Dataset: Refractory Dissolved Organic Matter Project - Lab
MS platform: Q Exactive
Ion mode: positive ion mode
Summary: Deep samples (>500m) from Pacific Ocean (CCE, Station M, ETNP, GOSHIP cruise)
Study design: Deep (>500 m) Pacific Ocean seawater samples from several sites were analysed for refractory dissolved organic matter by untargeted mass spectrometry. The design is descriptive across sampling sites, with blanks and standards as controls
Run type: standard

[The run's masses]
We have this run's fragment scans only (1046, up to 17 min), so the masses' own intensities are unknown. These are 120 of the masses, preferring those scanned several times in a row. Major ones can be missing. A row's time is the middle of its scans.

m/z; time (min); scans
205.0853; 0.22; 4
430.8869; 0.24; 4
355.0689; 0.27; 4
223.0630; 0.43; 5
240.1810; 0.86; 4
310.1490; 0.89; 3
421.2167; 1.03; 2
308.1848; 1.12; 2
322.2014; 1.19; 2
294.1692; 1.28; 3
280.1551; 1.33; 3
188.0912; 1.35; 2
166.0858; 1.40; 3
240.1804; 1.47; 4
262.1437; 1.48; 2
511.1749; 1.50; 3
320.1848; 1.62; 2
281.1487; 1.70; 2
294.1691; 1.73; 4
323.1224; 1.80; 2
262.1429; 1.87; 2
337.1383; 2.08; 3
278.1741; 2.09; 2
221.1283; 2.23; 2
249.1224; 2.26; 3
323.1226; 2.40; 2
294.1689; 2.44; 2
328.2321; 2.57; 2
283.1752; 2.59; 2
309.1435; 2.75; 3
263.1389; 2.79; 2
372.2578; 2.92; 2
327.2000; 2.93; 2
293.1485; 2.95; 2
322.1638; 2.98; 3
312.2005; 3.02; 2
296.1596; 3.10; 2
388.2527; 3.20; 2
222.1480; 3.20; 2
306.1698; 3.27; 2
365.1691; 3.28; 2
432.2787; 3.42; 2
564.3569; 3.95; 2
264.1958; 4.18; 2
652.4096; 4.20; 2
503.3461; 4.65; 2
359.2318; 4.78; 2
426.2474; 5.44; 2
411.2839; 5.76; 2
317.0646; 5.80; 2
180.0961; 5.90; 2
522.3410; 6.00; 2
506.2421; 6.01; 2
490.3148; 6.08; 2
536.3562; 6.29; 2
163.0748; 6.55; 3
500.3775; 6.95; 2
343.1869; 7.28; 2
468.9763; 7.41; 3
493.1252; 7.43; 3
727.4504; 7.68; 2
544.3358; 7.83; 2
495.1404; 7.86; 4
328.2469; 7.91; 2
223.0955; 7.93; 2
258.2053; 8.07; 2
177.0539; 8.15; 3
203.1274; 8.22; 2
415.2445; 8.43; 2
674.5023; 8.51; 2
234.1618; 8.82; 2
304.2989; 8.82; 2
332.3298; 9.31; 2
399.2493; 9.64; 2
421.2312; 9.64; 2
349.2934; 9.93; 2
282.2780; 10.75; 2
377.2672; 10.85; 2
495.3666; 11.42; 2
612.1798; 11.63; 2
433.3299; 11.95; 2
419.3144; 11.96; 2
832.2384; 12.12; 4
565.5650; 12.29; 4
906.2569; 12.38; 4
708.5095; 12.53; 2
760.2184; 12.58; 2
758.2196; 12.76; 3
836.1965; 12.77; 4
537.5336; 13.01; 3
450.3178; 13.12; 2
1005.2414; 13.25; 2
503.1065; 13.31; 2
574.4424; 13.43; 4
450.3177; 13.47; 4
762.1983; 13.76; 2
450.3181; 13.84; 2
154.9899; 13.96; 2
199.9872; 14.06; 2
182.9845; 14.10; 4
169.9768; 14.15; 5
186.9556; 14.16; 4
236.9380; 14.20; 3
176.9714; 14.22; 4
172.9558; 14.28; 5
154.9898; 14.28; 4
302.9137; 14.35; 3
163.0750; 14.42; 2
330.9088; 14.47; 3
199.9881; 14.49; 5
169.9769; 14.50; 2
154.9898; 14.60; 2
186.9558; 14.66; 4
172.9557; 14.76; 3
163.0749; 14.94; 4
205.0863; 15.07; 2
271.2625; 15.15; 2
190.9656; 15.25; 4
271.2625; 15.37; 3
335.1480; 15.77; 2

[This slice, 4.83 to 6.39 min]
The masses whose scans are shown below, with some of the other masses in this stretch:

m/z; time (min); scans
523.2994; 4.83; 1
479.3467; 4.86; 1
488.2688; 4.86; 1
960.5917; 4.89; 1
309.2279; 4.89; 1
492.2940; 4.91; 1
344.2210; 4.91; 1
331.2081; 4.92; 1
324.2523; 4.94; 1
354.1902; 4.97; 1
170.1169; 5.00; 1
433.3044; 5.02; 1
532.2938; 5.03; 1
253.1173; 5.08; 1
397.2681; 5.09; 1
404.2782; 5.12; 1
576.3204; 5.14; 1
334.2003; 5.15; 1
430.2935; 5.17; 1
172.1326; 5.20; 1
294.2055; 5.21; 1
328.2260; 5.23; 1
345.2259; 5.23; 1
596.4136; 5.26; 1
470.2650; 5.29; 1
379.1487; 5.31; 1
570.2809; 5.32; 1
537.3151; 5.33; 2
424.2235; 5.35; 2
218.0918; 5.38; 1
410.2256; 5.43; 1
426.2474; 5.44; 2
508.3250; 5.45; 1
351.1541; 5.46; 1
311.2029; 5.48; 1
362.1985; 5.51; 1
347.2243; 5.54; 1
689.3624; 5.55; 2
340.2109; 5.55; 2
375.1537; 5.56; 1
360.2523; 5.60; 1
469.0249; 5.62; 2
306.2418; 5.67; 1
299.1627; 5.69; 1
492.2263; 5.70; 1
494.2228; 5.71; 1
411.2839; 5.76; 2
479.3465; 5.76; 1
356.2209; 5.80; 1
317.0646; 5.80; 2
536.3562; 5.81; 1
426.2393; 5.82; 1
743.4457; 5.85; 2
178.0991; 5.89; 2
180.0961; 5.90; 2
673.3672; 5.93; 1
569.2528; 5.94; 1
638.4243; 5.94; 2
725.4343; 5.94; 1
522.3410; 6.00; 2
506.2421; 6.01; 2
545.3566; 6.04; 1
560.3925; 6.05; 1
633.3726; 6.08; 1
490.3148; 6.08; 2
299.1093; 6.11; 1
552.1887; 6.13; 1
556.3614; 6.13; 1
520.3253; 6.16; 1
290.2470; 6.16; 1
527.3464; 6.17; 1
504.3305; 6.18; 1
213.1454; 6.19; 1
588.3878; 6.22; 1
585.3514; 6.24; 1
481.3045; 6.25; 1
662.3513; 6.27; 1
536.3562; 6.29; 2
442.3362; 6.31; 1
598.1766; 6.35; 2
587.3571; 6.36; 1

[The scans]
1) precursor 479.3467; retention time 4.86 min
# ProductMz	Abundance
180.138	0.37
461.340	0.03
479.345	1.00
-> Best ion formula, uncertain: C27H47N2O5+. Confidence 0.52.
Peak formulas, by exact mass:
  479.345 precursor
  180.138 C11H18NO+

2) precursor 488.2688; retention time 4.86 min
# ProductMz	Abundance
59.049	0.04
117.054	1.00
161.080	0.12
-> Formula candidates: C20H42NO12+, score 0.78. If C20H42NO12+: assigned ions: 161.080 C7H13O4+, 117.054 C5H9O3+, 59.049 C3H7O+. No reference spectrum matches.

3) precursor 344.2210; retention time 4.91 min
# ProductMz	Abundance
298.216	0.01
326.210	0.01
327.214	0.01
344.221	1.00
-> Likely formula C21H29NO3 ([M+H]+, ion C21H30NO3+). Confidence 0.72.
Peak formulas, by exact mass:
  344.221 precursor
  326.210 C21H28NO2+ (H2O lost)
  298.216 C20H28NO+ (CH2O2 lost)

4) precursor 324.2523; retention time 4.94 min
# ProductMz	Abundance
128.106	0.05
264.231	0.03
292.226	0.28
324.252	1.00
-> Likely formula C19H33NO3 ([M+H]+, ion C19H34NO3+). Confidence 0.72.
Peak formulas, by exact mass:
  324.252 precursor
  292.226 C18H30NO2+ (CH4O lost)
  264.231 C17H30NO+ (C2H4O2 lost)
  128.106 C7H14NO+

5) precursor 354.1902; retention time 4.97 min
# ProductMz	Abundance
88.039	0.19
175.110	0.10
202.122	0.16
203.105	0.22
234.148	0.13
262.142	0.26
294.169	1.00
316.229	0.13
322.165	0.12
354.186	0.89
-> Precursor loses CH4O to 322.165, C2H4O2 to 294.169. Formula candidates: C18H28NO6+, score 0.69. If C18H28NO6+: assigned ions: 294.169 C16H24NO4+, 262.142 C15H20NO3+, 234.148 C14H20NO2+, 203.105 C13H15O2+, 202.122 C13H16NO+, 175.110 C12H15O+. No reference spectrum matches.

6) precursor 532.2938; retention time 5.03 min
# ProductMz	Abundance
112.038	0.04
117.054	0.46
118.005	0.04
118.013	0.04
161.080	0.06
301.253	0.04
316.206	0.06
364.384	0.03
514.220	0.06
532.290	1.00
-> Fragments with one fitting formula: 117.054 C5H9O3+, 112.038 C5H6NO2+. No formula scored well. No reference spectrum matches.

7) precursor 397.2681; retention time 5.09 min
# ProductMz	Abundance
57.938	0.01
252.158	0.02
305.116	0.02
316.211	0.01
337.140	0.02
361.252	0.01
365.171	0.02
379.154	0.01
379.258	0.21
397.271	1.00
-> Precursor loses H2O to 379.258. Formula candidates: C21H37N2O5+, score 0.89. The first would be C21H36N2O5 as [M+H]+. If C21H37N2O5+: assigned ions: 379.258 C21H35N2O4+, 316.211 C16H30NO5+, 252.158 C14H22NO3+. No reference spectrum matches.

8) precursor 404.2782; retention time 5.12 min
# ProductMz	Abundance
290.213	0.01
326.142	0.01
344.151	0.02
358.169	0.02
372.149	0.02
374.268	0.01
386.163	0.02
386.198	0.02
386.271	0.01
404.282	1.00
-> Precursor loses CH2O to 374.268. No formula scored well. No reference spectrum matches.

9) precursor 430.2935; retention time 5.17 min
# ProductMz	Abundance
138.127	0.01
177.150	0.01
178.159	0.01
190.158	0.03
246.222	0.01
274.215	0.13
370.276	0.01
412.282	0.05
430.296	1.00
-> Precursor loses H2O to 412.282. Fragments with one fitting formula: 138.127 C9H16N+. No formula scored well. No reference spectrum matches.

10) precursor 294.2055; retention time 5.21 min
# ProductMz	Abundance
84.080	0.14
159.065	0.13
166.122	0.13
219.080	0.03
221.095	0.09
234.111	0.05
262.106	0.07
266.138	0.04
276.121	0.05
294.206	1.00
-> Best ion formula, uncertain: C17H28NO3+.

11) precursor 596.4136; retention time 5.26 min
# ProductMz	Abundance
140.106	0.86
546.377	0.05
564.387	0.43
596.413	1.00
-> Best formula C33H57NO8 as [M+H]+; not identified further.
Peak formulas, by exact mass:
  596.413 precursor
  564.387 C32H54NO7+ (CH4O lost)
  546.377 C32H52NO6+
  140.106 C8H14NO+

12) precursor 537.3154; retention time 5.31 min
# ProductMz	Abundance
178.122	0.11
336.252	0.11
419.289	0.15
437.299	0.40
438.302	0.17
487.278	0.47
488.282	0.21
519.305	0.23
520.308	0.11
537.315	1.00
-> Best ion formula, uncertain: C28H45N2O8+. Confidence 0.79.
Peak formulas, by exact mass:
  537.315 precursor
  519.305 C28H43N2O7+ (H2O lost)
  487.278 C27H39N2O6+
  437.299 C24H41N2O5+
  419.289 C24H39N2O4+
  336.252 C20H34NO3+
  178.122 C11H16NO+

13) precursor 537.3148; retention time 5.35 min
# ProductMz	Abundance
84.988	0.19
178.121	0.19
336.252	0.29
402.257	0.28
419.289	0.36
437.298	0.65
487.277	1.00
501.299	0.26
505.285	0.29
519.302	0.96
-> Best ion formula, uncertain: C28H45N2O8+. This scan alone may not settle the call. Confidence 0.77.
Peak formulas, by exact mass:
  519.302 C28H43N2O7+ (H2O lost)
  487.277 C27H39N2O6+
  437.298 C24H41N2O5+
  419.289 C24H39N2O4+
  336.252 C20H34NO3+
  178.121 C11H16NO+

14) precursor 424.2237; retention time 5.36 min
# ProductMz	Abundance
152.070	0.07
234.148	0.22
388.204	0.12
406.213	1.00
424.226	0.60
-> Precursor loses H2O to 406.213. Fragments with one fitting formula: 152.070 C8H10NO2+. Formula candidates: C21H34N3O4S+, score 0.20. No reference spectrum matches.

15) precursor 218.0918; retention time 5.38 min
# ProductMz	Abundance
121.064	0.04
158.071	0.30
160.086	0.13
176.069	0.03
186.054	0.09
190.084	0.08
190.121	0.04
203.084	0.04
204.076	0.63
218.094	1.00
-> Precursor loses C2H4O2 to 158.071. Formula candidates: C11H12N3O2+, score 0.78. The first would be C11H11N3O2 as [M+H]+. If C11H12N3O2+: peaks explained: 204.076 C10H10N3O2+, 176.069 C10H10NO2+, 160.086 C9H10N3+, 158.071 C9H8N3+, 121.064 C8H9O+. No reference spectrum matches.

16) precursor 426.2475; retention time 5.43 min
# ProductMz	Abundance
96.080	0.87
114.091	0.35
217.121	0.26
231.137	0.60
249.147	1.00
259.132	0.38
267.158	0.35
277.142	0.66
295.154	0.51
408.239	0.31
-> Best ion formula, uncertain: C22H36NO7+. Confidence 0.54.
Peak formulas, by exact mass:
  295.154 C19H21NO2+•
  277.142 C16H21O4+
  267.158 C15H23O4+
  249.147 C15H21O3+
  231.137 C15H19O2+
  217.121 C14H17O2+

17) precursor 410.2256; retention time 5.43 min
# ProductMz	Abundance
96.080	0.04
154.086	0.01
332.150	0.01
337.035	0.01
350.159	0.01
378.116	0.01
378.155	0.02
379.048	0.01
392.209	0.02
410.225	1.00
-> Fragments with one fitting formula: 154.086 C8H12NO2+, 96.080 C6H10N+. No formula scored well. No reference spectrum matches.

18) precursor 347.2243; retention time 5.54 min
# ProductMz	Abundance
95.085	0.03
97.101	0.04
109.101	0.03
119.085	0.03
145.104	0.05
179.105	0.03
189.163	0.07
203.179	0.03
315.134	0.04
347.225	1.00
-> Fragments with one fitting formula: 119.085 C9H11+, 109.101 C8H13+, 97.101 C7H13+, 95.085 C7H11+. No formula scored well. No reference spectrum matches.

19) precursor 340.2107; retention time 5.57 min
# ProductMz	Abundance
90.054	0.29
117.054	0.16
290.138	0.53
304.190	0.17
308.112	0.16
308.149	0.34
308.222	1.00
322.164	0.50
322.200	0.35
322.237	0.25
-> Precursor loses H2O to 322.200, 2 H2O to 304.190. Fragments with one fitting formula: 117.054 C5H9O3+, 90.054 C3H8NO2+. No formula scored well. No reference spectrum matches.

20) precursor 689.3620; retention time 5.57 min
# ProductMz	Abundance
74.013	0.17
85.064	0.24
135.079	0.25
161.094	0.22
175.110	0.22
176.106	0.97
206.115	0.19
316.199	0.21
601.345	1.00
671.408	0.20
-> No formula scored well. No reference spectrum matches.

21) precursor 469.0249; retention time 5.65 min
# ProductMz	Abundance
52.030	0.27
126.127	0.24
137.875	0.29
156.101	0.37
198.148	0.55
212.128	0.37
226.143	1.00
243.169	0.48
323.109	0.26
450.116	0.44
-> Fragments with one fitting formula: 156.101 C8H14NO2+, 126.127 C8H16N+. No formula scored well. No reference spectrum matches.

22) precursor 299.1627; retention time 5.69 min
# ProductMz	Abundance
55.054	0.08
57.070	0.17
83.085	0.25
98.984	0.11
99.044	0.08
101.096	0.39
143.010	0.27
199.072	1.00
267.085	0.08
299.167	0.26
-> Best ion formula, uncertain: C19H23O3+. The call may need more than this one scan.

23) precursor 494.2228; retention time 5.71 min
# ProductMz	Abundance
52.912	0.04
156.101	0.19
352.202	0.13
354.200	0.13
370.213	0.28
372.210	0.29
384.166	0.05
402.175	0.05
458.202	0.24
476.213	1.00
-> Precursor loses H2O to 476.213, 2 H2O to 458.202. Fragments with one fitting formula: 156.101 C8H14NO2+. No formula scored well. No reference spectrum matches.

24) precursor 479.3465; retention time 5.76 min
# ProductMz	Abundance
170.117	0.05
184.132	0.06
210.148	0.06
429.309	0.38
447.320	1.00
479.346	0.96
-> Likely formula C27H46N2O5 ([M+H]+, ion C27H47N2O5+). Confidence 0.94.
Peak formulas, by exact mass:
  479.346 precursor
  447.320 C26H43N2O4+ (CH4O lost)
  429.309 C26H41N2O3+
  210.148 C12H20NO2+
  184.132 C10H18NO2+
  170.117 C9H16NO2+

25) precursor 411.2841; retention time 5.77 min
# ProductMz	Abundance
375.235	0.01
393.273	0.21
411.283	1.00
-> Best ion formula, uncertain: C22H39N2O5+. Confidence 0.51.
Peak formulas, by exact mass:
  411.283 precursor
  393.273 C22H37N2O4+ (H2O lost)

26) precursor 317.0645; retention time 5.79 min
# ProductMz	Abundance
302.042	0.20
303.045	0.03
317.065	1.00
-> Ion formula C16H13O7+; adduct and structure open.

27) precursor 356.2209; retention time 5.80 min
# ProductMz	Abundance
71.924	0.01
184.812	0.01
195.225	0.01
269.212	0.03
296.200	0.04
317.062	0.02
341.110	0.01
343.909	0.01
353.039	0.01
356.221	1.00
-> Best ion formula, uncertain: C22H30NO3+.

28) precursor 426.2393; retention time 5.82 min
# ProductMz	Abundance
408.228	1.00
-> Likely CC(=CCC1CCCC2(CCCC2C(C)C=CC(O)C=C(Cl)CCO)N1)C(=O)O (C23H36ClNO4, [M+H]+). Confidence 0.70.
Peak formulas, by exact mass:
  408.228 C23H35ClNO3+ (H2O lost)
Candidates for C23H36ClNO4 [M+H]+, with the chance of each:
  CC(=CCC1CCCC2(CCCC2C(C)C=CC(O)C=C(Cl)CCO)N1)C(=O)O 0.70
  not listed 0.30

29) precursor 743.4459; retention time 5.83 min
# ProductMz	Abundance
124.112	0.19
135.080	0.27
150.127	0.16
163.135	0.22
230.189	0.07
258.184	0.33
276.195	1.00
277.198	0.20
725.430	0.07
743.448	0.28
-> Fragments with one fitting formula: 150.127 C10H16N+, 135.080 C9H11O+, 124.112 C8H14N+. No formula scored well. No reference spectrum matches.

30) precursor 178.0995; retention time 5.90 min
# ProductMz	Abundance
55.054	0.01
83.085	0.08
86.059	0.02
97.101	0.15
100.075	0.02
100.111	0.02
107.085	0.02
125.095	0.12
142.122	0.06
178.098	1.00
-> [M+H]+ of C8H16ClNO; best candidate, uncertain: 8-chlorooctanamide, NC(=O)CCCCCCCCl. Confidence 0.64.
Peak formulas, by exact mass:
  178.098 precursor
  142.122 C8H16NO+ (HCl lost)
  100.111 C6H14N+ (C2H3ClO lost)
  100.075 C5H10NO+ (C3H7Cl lost)
  97.101 C7H13+ (CH4ClNO lost)
  86.059 C4H8NO+ (C4H9Cl lost)
  83.085 C6H11+ (C2H6ClNO lost)
  55.054 C4H7+
Candidates for C8H16ClNO [M+H]+, with the chance of each:
  8-chlorooctanamide, NC(=O)CCCCCCCCl 0.64
  not listed 0.36

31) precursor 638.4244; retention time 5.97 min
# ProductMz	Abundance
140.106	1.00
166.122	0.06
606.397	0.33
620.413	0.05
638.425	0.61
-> Ion C35H60NO9+; neutral C35H59NO9, RDBE 7; structure open.
Peak formulas, by exact mass:
  638.425 precursor
  620.413 C35H58NO8+ (H2O lost)
  606.397 C34H56NO8+ (CH4O lost)
  166.122 C10H16NO+
  140.106 C8H14NO+

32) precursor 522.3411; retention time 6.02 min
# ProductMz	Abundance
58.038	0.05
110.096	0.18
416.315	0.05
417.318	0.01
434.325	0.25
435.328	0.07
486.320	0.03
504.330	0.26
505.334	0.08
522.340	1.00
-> Best ion formula, uncertain: C29H48NO7+. Confidence 0.70.
Peak formulas, by exact mass:
  522.340 precursor
  504.330 C29H46NO6+ (H2O lost)
  486.320 C29H44NO5+ (2 H2O lost)
  434.325 C26H44NO4+ (C3H4O3 lost)
  416.315 C26H42NO3+
  110.096 C7H12N+

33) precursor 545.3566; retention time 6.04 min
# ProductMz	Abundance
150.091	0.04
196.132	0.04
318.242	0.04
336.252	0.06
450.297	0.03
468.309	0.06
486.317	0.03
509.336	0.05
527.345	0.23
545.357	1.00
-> Ion formula C31H49N2O6+; adduct and structure open. Confidence 0.93.
Peak formulas, by exact mass:
  545.357 precursor
  527.345 C31H47N2O5+ (H2O lost)
  509.336 C31H45N2O4+ (2 H2O lost)
  486.317 C29H44NO5+ (C2H5NO lost)
  468.309 C29H42NO4+ (C2H7NO2 lost)
  450.297 C29H40NO3+
  336.252 C20H34NO3+
  318.242 C20H32NO2+
  196.132 C11H18NO2+
  150.091 C9H12NO+

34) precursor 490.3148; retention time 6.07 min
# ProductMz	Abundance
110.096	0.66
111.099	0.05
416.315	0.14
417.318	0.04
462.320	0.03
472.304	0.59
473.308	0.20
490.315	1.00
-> Best ion formula, uncertain: C28H44NO6+. Confidence 0.62.
Peak formulas, by exact mass:
  490.315 precursor
  472.304 C28H42NO5+ (H2O lost)
  462.320 C27H44NO5+ (CO lost)
  416.315 C26H42NO3+ (C2H2O3 lost)
  110.096 C7H12N+
Candidates for C28H43NO6 [M+H]+, with the chance of each:
  Borrelidin, CC1CC(C)CC(C)C(O)C(C#N)=CC=CCC(C2CCCC2C(=O)O)OC(=O)CC(O)C(C)C1 0.18
  not listed 0.82

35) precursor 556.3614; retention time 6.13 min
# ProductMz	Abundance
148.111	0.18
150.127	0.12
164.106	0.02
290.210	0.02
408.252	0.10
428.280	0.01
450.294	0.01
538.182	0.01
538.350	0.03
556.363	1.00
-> Formula only (level 4): ion C33H50NO6+; adduct uncertain.
Peak formulas, by exact mass:
  556.363 precursor
  538.350 C33H48NO5+ (H2O lost)
  408.252 C26H34NO3+
  290.210 C18H28NO2+
  164.106 C10H14NO+
  150.127 C10H16N+
  148.111 C10H14N+

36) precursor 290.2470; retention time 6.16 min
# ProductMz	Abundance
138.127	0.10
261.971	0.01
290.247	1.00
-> Ion formula C19H32NO+; adduct and structure open. This scan alone may not settle the call. Confidence 0.95.
Peak formulas, by exact mass:
  290.247 precursor
  138.127 C9H16N+

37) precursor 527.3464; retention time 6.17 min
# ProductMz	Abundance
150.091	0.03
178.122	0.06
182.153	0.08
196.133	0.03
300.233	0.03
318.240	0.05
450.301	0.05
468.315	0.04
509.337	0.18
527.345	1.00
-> Best ion formula, uncertain: C31H47N2O5+.

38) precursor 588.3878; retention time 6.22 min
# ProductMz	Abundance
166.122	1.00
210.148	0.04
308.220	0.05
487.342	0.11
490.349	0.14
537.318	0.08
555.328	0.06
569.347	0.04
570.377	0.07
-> Formula candidates: C34H54NO7+, score 0.88. If C34H54NO7+: fragments: 570.377 C34H52NO6+, 490.349 C29H48NO5+, 308.220 C18H30NO3+, 210.148 C12H20NO2+, 166.122 C10H16NO+. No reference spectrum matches.

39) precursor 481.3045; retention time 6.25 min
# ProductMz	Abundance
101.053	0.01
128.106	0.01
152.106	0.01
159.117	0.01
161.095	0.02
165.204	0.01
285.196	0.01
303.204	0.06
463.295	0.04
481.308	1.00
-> Fragments with one fitting formula: 152.106 C9H14NO+, 128.106 C7H14NO+. No formula scored well. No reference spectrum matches.

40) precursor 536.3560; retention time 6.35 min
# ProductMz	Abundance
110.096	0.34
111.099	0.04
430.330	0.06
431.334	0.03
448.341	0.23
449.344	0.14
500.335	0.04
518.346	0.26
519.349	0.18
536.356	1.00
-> Best ion formula, uncertain: C30H50NO7+. Confidence 0.64.
Peak formulas, by exact mass:
  536.356 precursor
  518.346 C30H48NO6+ (H2O lost)
  500.335 C30H46NO5+ (2 H2O lost)
  448.341 C27H46NO4+ (C3H4O3 lost)
  431.334 C24H47O6+
  430.330 C27H44NO3+
  110.096 C7H12N+

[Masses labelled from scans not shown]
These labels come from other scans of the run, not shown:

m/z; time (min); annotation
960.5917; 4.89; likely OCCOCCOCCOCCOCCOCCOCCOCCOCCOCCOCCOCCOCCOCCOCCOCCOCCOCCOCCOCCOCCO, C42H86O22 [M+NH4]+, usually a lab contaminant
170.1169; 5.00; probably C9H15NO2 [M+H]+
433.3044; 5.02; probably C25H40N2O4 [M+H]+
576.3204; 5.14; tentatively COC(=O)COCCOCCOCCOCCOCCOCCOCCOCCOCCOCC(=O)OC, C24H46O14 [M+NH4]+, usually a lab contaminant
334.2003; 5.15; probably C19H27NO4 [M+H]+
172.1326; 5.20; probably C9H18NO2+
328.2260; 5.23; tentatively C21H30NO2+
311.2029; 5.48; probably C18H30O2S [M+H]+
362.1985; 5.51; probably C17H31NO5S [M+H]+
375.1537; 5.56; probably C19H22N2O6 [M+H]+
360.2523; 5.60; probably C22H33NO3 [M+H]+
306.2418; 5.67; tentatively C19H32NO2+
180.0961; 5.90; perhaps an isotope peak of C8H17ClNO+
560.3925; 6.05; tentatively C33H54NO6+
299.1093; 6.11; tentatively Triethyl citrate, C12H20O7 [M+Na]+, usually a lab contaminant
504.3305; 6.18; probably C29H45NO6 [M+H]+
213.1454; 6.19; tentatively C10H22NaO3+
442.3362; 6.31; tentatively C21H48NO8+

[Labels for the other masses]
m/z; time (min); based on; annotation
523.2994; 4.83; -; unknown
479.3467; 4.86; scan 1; tentatively C27H47N2O5+
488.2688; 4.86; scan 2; unknown
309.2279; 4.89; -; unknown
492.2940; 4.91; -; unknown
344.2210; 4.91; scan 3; probably C21H29NO3 [M+H]+
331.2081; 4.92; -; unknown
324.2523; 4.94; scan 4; probably C19H33NO3 [M+H]+
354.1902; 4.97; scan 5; unknown
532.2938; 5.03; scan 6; unknown
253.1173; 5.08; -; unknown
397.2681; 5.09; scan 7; unknown
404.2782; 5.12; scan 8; unknown
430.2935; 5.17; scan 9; unknown
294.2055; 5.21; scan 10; tentatively C17H28NO3+
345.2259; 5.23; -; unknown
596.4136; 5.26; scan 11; probably C33H57NO8 [M+H]+
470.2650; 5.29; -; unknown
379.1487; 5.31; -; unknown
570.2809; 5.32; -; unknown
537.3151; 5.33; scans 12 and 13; tentatively C28H45N2O8+
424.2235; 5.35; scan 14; unknown
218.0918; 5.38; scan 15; unknown
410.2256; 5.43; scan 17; unknown
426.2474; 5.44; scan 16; tentatively C22H36NO7+
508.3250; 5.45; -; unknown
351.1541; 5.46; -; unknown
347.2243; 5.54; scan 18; unknown
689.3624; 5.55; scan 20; unknown
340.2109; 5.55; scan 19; unknown
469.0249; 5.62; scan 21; unknown
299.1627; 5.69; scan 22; tentatively C19H23O3+
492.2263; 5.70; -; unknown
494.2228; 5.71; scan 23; unknown
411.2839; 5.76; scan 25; tentatively C22H39N2O5+
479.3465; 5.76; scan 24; probably C27H46N2O5 [M+H]+
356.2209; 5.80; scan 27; tentatively C22H30NO3+
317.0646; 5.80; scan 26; probably C16H13O7+
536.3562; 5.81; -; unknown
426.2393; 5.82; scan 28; likely CC(=CCC1CCCC2(CCCC2C(C)C=CC(O)C=C(Cl)CCO)N1)C(=O)O, C23H36ClNO4 [M+H]+
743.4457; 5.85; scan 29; unknown
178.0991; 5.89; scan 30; tentatively 8-chlorooctanamide, C8H16ClNO [M+H]+
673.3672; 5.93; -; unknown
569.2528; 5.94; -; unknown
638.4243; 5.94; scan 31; C35H60NO9+
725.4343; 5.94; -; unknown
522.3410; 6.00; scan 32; tentatively C29H48NO7+
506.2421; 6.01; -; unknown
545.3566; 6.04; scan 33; C31H49N2O6+
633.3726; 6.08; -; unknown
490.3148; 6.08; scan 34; tentatively C28H44NO6+
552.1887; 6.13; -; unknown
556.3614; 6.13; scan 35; C33H50NO6+
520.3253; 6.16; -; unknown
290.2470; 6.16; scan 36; probably C19H32NO+
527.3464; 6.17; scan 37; tentatively C31H47N2O5+
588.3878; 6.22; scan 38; unknown
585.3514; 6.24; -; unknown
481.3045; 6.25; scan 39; unknown
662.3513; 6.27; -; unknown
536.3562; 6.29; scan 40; tentatively C30H50NO7+
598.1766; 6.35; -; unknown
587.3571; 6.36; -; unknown